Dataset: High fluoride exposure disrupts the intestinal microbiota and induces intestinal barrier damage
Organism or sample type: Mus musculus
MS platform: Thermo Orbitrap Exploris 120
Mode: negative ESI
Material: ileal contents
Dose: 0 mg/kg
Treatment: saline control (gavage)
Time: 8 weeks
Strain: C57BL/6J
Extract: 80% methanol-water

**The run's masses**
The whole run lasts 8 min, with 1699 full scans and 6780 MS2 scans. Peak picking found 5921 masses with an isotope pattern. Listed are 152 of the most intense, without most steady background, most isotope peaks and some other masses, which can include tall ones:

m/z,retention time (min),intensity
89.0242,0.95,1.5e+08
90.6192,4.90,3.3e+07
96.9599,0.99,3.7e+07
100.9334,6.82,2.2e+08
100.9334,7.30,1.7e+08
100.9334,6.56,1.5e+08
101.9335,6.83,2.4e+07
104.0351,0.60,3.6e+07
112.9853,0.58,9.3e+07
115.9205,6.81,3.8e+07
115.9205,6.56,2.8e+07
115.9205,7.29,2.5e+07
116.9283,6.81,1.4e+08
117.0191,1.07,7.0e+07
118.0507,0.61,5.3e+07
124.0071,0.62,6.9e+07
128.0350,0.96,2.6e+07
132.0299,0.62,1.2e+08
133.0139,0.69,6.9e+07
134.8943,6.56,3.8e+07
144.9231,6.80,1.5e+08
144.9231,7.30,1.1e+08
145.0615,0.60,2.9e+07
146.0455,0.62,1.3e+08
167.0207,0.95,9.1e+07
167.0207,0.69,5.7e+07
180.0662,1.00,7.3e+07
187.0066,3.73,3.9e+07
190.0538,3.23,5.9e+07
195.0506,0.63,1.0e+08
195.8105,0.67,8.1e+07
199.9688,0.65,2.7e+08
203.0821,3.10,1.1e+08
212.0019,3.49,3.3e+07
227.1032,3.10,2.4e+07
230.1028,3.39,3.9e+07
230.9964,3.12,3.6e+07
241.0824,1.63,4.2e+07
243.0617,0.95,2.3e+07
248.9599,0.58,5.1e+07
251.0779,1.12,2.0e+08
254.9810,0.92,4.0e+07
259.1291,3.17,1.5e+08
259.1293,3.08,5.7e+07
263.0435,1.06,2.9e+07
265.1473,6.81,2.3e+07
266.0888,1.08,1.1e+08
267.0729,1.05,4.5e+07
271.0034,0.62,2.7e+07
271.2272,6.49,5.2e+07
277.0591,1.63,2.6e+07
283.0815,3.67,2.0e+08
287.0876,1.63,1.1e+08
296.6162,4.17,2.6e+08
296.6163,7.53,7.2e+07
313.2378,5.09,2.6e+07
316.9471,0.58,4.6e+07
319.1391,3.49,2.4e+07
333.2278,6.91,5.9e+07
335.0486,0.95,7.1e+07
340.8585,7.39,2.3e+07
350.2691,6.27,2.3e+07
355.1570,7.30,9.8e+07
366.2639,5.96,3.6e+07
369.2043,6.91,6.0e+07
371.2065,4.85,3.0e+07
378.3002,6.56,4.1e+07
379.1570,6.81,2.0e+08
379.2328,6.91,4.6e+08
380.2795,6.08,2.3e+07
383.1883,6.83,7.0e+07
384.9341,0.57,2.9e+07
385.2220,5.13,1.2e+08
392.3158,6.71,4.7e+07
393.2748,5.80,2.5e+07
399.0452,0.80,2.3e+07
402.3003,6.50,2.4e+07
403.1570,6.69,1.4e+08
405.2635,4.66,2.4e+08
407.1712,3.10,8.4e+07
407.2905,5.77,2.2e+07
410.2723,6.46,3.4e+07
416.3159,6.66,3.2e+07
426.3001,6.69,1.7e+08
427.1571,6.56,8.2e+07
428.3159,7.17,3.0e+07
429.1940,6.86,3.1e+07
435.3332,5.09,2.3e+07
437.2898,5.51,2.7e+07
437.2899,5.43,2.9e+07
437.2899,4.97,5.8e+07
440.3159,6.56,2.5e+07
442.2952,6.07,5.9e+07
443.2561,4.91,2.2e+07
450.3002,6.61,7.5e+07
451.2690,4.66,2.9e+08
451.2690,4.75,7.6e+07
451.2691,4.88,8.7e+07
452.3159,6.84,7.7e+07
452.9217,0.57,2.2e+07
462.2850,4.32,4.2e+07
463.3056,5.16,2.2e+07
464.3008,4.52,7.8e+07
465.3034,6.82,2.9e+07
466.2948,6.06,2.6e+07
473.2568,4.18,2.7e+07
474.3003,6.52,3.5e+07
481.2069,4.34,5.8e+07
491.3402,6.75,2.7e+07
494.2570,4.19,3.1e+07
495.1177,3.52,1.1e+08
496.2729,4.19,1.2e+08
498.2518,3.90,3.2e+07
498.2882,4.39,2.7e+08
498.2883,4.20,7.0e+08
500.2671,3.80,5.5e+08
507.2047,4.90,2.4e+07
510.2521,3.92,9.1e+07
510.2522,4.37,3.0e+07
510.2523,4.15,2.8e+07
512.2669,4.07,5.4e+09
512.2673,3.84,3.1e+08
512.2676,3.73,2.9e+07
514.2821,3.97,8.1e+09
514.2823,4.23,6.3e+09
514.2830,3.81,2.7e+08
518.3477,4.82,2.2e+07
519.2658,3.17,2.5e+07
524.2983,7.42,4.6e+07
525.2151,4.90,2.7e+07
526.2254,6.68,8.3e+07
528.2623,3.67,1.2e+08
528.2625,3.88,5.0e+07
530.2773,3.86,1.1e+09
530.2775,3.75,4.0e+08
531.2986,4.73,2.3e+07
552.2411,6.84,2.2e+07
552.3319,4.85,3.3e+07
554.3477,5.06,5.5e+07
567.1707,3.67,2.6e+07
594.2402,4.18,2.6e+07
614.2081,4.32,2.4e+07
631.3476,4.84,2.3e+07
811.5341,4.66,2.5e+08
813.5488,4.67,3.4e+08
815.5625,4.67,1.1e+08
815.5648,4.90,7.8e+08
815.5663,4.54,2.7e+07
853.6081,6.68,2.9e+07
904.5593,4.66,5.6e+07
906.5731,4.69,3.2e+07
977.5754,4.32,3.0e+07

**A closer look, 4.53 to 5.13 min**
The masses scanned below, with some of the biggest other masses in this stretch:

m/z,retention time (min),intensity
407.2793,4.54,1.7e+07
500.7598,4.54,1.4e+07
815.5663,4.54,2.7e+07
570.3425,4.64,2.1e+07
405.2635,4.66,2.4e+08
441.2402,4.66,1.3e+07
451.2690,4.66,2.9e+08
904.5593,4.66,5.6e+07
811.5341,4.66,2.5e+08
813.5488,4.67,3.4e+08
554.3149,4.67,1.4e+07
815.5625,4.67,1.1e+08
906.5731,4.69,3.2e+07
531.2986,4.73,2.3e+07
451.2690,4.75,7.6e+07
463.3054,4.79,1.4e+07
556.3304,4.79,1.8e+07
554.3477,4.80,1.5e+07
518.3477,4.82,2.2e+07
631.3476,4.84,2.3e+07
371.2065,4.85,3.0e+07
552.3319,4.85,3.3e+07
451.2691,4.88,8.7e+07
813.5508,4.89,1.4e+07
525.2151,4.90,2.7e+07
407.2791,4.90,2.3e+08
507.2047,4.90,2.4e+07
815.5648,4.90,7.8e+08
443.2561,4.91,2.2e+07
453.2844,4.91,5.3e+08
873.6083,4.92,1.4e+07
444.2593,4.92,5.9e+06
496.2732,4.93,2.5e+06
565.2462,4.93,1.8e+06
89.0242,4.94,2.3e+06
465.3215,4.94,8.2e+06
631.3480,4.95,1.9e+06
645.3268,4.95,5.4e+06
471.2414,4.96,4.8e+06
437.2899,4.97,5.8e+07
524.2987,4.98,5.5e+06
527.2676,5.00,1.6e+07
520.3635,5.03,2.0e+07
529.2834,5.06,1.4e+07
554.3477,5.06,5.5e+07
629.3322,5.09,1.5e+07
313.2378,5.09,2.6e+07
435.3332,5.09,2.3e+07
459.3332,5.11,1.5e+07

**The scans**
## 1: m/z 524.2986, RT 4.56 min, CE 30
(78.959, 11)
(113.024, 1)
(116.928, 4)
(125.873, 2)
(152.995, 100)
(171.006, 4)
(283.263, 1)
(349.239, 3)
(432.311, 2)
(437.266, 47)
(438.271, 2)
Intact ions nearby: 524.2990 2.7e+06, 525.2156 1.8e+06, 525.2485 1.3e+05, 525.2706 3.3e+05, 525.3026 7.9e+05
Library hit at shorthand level: LPS 18:0 | C24H48NO9P | [M-H]-. Class: lysophosphatidylserine.
Peak assignments:
  437.266 = C21H42O7P- (loss of C3H5NO2)
  283.263 = C18H35O2-
  171.006 = C3H8O6P-
  152.995 = C3H6O5P-
  78.959 = O3P-

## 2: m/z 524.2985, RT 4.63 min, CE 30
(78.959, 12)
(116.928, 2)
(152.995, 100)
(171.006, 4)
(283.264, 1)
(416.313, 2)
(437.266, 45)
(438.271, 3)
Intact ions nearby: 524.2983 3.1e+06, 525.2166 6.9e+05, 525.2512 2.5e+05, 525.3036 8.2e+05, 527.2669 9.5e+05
LPS 18:0, C24H48NO9P, [M-H]- (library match). Belongs to lysophosphatidylserine.
Peak assignments:
  437.266 = C21H42O7P- (loss of C3H5NO2)
  283.264 = C18H35O2-
  171.006 = C3H8O6P-
  152.995 = C3H6O5P-
  78.959 = O3P-

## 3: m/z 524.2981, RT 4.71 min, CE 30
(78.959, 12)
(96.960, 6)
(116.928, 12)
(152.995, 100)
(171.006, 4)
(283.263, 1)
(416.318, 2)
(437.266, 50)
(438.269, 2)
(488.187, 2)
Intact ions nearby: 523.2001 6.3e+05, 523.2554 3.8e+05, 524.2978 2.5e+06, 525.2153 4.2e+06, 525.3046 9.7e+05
LPS 18:0, C24H48NO9P, [M-H]- (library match). Class: lysophosphatidylserine.
Peak assignments:
  437.266 = C21H42O7P- (loss of C3H5NO2)
  283.263 = C18H35O2-
  171.006 = C3H8O6P-
  152.995 = C3H6O5P-
  78.959 = O3P-

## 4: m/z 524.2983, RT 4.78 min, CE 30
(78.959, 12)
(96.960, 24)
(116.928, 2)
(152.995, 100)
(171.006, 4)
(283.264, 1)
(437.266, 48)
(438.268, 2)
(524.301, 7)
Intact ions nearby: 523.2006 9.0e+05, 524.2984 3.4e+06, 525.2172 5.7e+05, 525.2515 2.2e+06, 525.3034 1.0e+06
C24H48NO9P, seen as [M-H]-: LPS 18:0. Belongs to lysophosphatidylserine.
Peak assignments:
  524.301 = precursor
  437.266 = C21H42O7P- (loss of C3H5NO2)
  283.264 = C18H35O2-
  171.006 = C3H8O6P-
  152.995 = C3H6O5P-
  78.959 = O3P-

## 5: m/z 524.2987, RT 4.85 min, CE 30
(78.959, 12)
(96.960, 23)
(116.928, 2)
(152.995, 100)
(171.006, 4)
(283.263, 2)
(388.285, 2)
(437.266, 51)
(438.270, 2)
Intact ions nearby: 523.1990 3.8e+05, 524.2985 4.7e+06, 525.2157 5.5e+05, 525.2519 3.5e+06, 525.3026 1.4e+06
C24H48NO9P, seen as [M-H]-: LPS 18:0. (lysophosphatidylserine).
Peak assignments:
  437.266 = C21H42O7P- (loss of C3H5NO2)
  283.263 = C18H35O2-
  171.006 = C3H8O6P-
  152.995 = C3H6O5P-
  78.959 = O3P-

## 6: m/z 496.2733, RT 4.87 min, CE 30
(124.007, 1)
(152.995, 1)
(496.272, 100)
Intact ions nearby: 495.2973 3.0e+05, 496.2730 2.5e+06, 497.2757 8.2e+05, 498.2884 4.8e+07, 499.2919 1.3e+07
Best ion formula, uncertain: C26H42NO6S-. This ion alone may not settle the call.
Peak assignments:
  496.272 = precursor
  124.007 = C2H6NO3S-

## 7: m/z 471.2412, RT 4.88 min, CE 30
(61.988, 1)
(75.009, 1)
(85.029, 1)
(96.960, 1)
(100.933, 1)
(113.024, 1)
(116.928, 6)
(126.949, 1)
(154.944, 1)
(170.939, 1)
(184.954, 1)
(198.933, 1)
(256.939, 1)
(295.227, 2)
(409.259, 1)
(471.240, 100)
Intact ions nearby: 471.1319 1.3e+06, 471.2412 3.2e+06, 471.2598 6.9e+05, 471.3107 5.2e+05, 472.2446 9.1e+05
Ion formula C24H39O7S-; adduct and structure open. This scan alone may not settle the call.

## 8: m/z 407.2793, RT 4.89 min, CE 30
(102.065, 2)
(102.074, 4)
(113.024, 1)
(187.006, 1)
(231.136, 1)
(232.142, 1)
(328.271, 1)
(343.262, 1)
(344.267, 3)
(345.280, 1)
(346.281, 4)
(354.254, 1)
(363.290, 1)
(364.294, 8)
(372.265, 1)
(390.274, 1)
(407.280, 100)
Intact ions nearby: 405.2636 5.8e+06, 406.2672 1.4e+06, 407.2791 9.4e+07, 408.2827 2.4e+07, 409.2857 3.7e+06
Best ion formula, uncertain: C24H39O5-. May be an in-source fragment.

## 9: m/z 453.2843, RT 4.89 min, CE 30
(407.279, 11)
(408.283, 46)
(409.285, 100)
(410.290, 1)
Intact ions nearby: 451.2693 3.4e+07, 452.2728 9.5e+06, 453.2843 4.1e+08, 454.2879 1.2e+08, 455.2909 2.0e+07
Appears at about the same time as scan 8, and together they fit one molecule, C24H40O5, as [M-H]- there and [M+HCOO]- here. That would make the ion C25H41O7-.

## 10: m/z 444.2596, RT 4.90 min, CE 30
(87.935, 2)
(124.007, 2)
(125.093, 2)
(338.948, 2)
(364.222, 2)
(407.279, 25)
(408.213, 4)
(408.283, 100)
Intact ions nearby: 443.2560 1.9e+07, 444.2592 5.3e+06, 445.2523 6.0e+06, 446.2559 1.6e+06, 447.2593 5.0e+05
Ion formula C24H40ClO5-; adduct and structure open. What was isolated is the M+1 isotope of that ion.

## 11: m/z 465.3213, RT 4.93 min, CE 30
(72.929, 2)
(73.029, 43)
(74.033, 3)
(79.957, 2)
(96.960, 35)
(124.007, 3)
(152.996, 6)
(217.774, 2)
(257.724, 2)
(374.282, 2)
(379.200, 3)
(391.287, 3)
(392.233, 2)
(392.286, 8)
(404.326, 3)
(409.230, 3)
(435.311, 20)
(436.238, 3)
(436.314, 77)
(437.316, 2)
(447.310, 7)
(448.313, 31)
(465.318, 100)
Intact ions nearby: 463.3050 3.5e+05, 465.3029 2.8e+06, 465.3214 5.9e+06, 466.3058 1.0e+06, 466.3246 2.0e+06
Losses from the precursor: CH2O to 435.311. Formula: undetermined. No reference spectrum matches.

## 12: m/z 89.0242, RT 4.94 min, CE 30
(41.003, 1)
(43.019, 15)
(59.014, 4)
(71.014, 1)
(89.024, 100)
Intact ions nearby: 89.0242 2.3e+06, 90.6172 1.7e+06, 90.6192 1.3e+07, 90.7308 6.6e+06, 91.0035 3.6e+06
Ion formula C3H5O3-; adduct and structure open.
Peak assignments:
  89.024 = precursor
  71.014 = C3H3O2- (loss of H2O)
  59.014 = C2H3O2- (loss of CH2O)
  43.019 = C2H3O- (loss of CH2O2)
  41.003 = C2HO- (loss of CH4O2)

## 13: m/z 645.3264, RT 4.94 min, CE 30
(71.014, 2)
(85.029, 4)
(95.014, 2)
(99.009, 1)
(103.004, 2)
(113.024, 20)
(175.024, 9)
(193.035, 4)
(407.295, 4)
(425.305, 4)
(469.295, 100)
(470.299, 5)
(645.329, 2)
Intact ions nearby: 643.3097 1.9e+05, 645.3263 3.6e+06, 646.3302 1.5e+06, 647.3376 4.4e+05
Ion C35H49O11-, likely [M-H]- of C35H50O11; structure open.
Peak assignments:
  645.329 = precursor
  469.295 = C29H41O5-
  425.305 = C28H41O3-
  193.035 = C6H9O7-
  175.024 = C6H7O6-
  113.024 = C5H5O3-
  85.029 = C4H5O2-

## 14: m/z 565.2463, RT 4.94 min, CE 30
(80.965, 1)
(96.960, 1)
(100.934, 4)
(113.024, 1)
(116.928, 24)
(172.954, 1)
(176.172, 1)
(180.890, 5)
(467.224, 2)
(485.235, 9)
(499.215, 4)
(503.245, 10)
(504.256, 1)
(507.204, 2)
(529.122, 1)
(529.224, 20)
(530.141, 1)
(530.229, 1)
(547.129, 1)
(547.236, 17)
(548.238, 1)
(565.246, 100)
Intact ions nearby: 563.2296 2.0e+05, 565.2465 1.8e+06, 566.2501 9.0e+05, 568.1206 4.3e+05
Losses from the precursor: H2O to 547.236, 2 H2O to 529.224. Formula: undetermined. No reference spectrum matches.

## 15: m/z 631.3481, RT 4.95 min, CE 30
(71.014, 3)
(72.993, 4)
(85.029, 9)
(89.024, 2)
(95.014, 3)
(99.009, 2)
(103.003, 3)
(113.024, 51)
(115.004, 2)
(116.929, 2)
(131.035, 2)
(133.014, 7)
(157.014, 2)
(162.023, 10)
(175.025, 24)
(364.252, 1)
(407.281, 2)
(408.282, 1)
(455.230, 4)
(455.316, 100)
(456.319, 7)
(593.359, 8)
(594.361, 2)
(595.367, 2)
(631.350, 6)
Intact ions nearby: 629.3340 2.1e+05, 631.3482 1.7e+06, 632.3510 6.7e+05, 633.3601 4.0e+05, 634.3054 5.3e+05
Ion formula C35H51O10-; adduct and structure open.
Peak assignments:
  631.350 = precursor
  455.316 = C29H43O4-
  175.025 = C6H7O6-
  133.014 = C4H5O5-
  113.024 = C5H5O3-
  85.029 = C4H5O2-

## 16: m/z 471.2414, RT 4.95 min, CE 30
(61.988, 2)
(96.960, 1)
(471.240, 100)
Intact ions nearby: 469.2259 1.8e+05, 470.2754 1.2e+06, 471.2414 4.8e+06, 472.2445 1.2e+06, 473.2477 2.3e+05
Best ion formula, uncertain: C24H39O7S-.

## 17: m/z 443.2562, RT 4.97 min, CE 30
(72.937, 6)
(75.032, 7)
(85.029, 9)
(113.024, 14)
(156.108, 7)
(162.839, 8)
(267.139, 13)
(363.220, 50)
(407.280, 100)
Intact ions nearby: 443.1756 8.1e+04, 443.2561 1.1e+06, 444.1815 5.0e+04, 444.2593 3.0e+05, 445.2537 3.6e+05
Appears at about the same time as scan 8, and the two masses fit one molecule, C24H40O5, as [M-H]- there and [M+Cl]- here. Tentatively cholic acid, CC(CCC(=O)O)C1CCC2C3C(O)CC4CC(O)CCC4(C)C3CC(O)C12C (C24H40O5, [M+Cl]-). Class: Steroids and steroid derivatives.
Peak assignments:
  407.280 = C24H39O5- (loss of HCl)
  113.024 = C5H5O3-
  85.029 = C4H5O2-
Structure candidates for C24H40O5 [M+Cl]-, most likely first:
  cholic acid, CC(CCC(=O)O)C1CCC2C3C(O)CC4CC(O)CCC4(C)C3CC(O)C12C, p=0.60
  3alpha,11beta,12beta-Trihydroxy-5beta-cholan-24-oic Acid, CC(CCC(=O)O)C1CCC2C3CCC4CC(O)CCC4(C)C3C(O)C(O)C12C, p=0.07
  Muricholic acid, CC(CCC(=O)O)C1CCC2C3C(O)C(O)C4CC(O)CCC4(C)C3CCC12C, p=0.07
  1,3,12-Trihydroxycholan-24-oic acid, CC(CCC(=O)O)C1CCC2C3CCC4CC(O)CC(O)C4(C)C3CC(O)C12C, p=0.05
  CC(CCC(=O)O)C1CCC2C3C(O)CC4CC(O)CCC4(C)C3C(O)CC12C, p=0.04
  something else, p=0.17

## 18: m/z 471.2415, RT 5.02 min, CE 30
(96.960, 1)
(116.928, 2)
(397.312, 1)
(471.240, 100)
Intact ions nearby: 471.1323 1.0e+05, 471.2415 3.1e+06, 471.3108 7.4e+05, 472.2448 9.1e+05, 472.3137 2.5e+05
Ion formula C24H39O7S-; adduct and structure open. This scan alone may not settle the call.

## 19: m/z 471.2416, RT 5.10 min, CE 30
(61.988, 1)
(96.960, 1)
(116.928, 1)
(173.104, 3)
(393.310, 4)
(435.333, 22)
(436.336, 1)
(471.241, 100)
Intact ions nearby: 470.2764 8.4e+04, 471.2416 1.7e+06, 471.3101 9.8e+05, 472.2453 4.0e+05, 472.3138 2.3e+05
Ion formula C24H39O7S-; adduct and structure open. This scan alone may not settle the call.

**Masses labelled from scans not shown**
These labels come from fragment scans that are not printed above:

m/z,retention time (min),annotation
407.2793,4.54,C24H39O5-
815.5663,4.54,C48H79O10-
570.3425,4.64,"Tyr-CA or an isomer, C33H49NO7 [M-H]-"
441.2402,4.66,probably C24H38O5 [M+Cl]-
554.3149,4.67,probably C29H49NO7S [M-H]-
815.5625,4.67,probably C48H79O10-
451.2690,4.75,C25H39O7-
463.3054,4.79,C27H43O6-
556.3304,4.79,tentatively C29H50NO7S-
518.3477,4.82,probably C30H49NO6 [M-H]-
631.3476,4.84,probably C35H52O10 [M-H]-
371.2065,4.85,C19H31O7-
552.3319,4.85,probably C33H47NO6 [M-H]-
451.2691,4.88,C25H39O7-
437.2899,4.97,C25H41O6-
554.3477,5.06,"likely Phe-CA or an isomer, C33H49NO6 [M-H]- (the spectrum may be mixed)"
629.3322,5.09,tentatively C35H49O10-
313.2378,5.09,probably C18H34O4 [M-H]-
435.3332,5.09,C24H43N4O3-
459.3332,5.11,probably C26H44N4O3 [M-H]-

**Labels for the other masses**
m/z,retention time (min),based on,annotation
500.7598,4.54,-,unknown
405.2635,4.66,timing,probably [M-H]- of the molecule that gives 441.2402 (C24H38O5)
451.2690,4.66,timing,probably [M+HCOO]- of the molecule that gives 441.2402 (C24H38O5)
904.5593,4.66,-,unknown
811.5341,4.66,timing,probably [2M-H]- of the molecule that gives 441.2402 (C24H38O5)
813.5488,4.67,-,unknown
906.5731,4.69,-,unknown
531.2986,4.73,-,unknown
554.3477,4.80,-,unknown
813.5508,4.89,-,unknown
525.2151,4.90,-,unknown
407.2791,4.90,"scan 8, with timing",probably [M-H]- of the molecule that gives 443.2561 (tentatively cholic acid)
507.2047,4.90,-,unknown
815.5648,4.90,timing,probably [2M-H]- of the molecule that gives 443.2561 (tentatively cholic acid)
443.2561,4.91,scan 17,"tentatively cholic acid, C24H40O5 [M+Cl]-"
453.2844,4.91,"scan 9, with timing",probably [M+HCOO]- of the molecule that gives 443.2561 (tentatively cholic acid)
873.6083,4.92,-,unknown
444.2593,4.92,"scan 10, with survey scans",probably an isotope peak of 443.2561
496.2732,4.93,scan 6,tentatively C26H42NO6S-
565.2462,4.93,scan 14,unknown
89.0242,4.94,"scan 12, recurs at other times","C3H5O3- (perhaps background, or a peak's tail)"
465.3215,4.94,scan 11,unknown
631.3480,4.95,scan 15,C35H51O10-
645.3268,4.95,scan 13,probably C35H50O11 [M-H]-
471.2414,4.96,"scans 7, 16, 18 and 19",probably C24H39O7S-
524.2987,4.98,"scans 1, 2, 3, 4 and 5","putatively LPS 18:0, C24H48NO9P [M-H]-"
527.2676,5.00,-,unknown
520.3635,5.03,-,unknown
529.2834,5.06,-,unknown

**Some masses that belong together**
- At 4.66 min, 4 masses probably come from one molecule, C24H38O5: 441.2402 [M+Cl]-, 405.2635 [M-H]-, 451.2690 [M+HCOO]- and 811.5341 [2M-H]-.
- At 4.91 min, 4 masses probably come from one molecule, tentatively cholic acid (C24H40O5): 443.2561 [M+Cl]-, 407.2791 [M-H]-, 453.2844 [M+HCOO]- and 815.5648 [2M-H]-.